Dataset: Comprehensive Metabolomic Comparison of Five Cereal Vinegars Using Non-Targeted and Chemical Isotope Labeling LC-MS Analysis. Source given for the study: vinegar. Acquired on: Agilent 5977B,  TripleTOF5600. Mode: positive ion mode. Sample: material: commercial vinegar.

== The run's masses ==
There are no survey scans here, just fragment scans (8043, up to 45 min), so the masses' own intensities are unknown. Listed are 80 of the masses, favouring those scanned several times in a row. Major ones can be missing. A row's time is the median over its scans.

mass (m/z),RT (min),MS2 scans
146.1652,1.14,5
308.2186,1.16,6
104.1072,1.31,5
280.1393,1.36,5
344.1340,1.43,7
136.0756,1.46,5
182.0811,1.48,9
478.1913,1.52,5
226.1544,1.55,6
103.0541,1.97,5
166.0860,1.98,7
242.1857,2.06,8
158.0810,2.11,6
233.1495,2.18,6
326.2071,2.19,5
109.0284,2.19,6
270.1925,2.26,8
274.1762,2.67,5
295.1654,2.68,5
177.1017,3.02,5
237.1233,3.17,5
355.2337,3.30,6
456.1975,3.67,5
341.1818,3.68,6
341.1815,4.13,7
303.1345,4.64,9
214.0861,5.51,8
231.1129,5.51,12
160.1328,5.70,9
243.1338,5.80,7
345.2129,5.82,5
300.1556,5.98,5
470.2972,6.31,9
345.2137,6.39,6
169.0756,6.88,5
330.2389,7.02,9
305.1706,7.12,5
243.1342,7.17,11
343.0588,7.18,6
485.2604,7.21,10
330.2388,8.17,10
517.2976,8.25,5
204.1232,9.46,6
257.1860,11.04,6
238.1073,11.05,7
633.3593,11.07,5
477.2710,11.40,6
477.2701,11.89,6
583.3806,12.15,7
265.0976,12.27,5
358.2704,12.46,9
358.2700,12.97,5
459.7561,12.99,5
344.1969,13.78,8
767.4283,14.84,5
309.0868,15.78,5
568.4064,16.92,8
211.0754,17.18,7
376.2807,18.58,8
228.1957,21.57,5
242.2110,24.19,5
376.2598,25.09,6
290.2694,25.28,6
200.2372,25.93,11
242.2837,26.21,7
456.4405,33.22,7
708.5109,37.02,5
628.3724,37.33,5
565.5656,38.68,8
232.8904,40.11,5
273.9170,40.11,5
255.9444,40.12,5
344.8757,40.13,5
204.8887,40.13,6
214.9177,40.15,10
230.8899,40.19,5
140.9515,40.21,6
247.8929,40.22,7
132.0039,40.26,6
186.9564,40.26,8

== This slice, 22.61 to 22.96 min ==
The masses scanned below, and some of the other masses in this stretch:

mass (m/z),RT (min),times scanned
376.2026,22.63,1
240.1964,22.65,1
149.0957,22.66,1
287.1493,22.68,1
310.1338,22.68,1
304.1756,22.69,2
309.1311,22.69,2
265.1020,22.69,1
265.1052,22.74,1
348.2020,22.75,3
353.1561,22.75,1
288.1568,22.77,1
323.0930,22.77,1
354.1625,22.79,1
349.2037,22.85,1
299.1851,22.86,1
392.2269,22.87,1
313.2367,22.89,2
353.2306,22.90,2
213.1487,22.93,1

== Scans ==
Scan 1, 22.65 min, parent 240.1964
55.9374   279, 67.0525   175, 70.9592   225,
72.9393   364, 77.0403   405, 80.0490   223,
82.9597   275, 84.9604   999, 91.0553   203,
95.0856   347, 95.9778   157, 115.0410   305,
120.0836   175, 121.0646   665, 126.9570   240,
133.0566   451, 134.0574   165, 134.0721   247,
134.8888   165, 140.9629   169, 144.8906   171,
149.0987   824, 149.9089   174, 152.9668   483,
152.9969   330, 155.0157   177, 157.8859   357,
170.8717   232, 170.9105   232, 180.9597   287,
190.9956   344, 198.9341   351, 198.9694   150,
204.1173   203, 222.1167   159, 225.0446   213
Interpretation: Low-mass fragments fit 95.0856 C7H11+, 80.0490 C5H6N+. Formula: undetermined. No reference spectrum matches.

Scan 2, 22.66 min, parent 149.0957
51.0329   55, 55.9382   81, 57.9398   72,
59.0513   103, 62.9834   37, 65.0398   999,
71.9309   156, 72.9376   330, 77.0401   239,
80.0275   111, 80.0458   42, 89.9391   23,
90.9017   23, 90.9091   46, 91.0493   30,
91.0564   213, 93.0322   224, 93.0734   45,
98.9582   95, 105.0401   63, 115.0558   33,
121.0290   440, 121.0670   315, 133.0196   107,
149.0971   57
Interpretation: Ion formula probably C10H13O+. May be an in-source fragment. Much of the strong signal is not assigned to this ion.

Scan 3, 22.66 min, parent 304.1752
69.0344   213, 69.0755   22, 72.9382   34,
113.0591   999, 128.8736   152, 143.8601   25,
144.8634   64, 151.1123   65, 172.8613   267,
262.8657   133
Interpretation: Ion formula probably C14H26NO6+. Estimated probability 0.84.
Annotated peaks: 69.0344 C4H5O+ | 113.0591 C6H9O2+ | 151.1123 C10H15O+

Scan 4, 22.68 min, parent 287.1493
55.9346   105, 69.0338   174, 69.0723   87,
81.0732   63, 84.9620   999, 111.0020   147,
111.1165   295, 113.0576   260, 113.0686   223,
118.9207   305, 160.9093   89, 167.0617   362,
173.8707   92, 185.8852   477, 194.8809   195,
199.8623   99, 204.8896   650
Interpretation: Ion formula probably C14H23O6+. Another ion of the same compound would help confirm this. Much of the strong signal is not assigned to this ion.

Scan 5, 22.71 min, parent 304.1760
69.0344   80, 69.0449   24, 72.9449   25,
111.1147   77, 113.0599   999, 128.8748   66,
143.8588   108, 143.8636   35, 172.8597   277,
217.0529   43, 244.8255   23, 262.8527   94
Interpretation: Ion formula probably C14H26NO6+. This scan alone may not settle the call. Estimated probability 0.78.
Annotated peaks: 69.0344 C4H5O+ | 113.0599 C6H9O2+

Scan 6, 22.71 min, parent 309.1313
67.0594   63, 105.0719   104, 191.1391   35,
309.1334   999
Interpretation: Ion formula probably C14H22NaO6+. Another ion of the same compound would help confirm this.

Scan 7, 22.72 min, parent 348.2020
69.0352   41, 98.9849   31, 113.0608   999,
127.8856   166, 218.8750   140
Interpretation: Likely Tetraethylene glycol dimethacrylate, C=C(C)C(=O)OCCOCCOCCOCCOC(=O)C(=C)C (C16H26O7, [M+NH4]+). Estimated probability 0.71.
Annotated peaks: 113.0608 C6H9O2+ from *CCOC(=O)C(=C)C
Ranked candidates for C16H26O7 [M+NH4]+: Tetraethylene glycol dimethacrylate, C=C(C)C(=O)OCCOCCOCCOCCOC(=O)C(=C)C 71% | something else 29%

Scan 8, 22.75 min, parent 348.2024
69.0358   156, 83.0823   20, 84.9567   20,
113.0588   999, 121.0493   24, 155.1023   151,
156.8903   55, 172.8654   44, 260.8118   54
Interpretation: Ion formula probably C16H30NO7+. This scan alone may not settle the call.

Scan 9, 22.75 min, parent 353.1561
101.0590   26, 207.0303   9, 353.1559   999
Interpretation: Comes out with scan 7, and the two masses fit one molecule, C16H26O7, as [M+NH4]+ there and [M+Na]+ here. The ion is then C16H26NaO7+.
Annotated peaks: 101.0590 C5H9O2+ | 353.1559 C16H26NaO7+ precursor

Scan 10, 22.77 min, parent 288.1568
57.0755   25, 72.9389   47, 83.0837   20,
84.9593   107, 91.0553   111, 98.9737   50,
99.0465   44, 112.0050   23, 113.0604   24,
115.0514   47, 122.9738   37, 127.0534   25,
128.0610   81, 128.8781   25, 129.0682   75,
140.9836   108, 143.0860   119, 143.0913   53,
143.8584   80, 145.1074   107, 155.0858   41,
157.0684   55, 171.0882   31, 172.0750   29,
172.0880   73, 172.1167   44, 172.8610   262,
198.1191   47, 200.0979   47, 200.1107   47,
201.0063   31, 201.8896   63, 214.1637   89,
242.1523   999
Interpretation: C15H23NNaO3+; most likely C15H23NO3 as [M+Na]+. No structure assigned. Estimated probability 0.80.
Annotated peaks: 91.0553 C7H7+ | 143.0860 C11H11+ | 155.0858 C12H11+ | 242.1523 C14H21NNaO+ (loss of CH2O2)

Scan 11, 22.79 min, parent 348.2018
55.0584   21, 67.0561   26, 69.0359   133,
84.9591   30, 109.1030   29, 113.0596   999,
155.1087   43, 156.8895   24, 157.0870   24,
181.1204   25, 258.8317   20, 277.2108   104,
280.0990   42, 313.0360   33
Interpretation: C16H30NO7+; most likely C16H26O7 as [M+NH4]+. No structure assigned. Estimated probability 0.71.
Annotated peaks: 113.0596 C6H9O2+
Ranked candidates for C16H26O7 [M+NH4]+: Tetraethylene glycol dimethacrylate, C=C(C)C(=O)OCCOCCOCCOCCOC(=O)C(=C)C 48% | C=C(C)C(=O)OCCOC(=O)C(C)CC(CC)C(=O)OCCO 4% | something else 48%

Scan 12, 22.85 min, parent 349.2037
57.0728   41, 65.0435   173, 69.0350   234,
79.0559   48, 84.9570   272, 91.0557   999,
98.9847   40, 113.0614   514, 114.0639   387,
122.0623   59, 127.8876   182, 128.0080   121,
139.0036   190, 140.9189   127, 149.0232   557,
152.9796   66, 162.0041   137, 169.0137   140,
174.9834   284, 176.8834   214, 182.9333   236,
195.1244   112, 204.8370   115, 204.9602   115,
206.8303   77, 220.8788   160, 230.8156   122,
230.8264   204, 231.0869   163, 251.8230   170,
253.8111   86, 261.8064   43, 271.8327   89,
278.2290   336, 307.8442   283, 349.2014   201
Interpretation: Ion formula probably C16H30NO7+. What was isolated is the M+1 isotope of that ion.

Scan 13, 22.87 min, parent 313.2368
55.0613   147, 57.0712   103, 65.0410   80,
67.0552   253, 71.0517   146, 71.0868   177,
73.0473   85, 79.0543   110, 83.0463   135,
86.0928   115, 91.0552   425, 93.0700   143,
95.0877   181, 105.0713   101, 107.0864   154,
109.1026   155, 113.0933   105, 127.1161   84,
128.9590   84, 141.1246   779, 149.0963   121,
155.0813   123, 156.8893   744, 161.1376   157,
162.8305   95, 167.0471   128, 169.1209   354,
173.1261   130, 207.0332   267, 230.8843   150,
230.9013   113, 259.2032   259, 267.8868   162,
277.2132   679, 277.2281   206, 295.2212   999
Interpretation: Ion formula probably C18H33O4+. Much of the strong signal is not assigned to this ion.

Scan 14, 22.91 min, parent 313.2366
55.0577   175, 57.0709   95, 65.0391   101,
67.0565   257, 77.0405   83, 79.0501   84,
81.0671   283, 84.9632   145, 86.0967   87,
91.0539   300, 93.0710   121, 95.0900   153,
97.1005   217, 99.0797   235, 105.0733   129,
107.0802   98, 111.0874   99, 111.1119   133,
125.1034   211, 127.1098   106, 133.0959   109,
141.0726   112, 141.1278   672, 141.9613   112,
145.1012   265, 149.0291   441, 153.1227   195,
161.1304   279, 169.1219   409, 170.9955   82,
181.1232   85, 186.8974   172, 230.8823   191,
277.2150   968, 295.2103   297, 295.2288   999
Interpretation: C18H33O4+; most likely C18H32O4 as [M+H]+. No structure assigned.

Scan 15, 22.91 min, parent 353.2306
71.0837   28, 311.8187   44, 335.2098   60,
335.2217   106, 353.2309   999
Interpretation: Ion formula probably C20H33O5+.

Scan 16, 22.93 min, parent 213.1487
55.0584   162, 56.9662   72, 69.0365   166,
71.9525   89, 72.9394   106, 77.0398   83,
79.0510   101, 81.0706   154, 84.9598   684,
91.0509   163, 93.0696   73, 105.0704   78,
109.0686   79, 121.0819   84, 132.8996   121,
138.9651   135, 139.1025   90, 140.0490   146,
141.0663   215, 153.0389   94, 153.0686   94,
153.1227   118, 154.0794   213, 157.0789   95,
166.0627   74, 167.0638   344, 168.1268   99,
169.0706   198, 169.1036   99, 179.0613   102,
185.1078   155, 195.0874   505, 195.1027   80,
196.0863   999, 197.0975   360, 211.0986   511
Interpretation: Ion formula probably C12H21O3+. Another ion of the same compound would help confirm this. Much of the strong signal is not assigned to this ion.

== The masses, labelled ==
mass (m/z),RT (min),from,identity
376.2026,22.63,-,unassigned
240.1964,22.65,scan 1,unassigned
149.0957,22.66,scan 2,tentatively C10H13O+ (the spectrum may be mixed)
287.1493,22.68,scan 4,tentatively C14H23O6+ (the spectrum may be mixed)
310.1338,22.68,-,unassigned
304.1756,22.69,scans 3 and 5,tentatively C14H26NO6+
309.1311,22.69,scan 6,tentatively C14H22NaO6+
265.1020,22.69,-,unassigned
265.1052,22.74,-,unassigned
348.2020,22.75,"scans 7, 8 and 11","likely Tetraethylene glycol dimethacrylate, C16H26O7 [M+NH4]+, usually a lab contaminant"
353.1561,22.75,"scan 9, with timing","probably [M+Na]+ of the molecule that gives 348.2020 (likely Tetraethylene glycol dimethacrylate), usually a lab contaminant"
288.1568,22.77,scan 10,probably C15H23NO3 [M+Na]+
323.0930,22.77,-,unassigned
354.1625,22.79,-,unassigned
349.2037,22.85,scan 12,perhaps an isotope peak of C16H30NO7+
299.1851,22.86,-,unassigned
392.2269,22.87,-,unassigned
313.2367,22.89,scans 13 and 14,probably C18H32O4 [M+H]+
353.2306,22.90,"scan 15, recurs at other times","tentatively C20H33O5+ (perhaps background, or a peak's tail)"
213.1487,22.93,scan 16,tentatively C12H21O3+ (the spectrum may be mixed)

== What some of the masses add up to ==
- At 22.75 min, 2 masses probably come from one molecule, likely Tetraethylene glycol dimethacrylate (C16H26O7), usually a lab contaminant: 348.2020 [M+NH4]+ and 353.1561 [M+Na]+.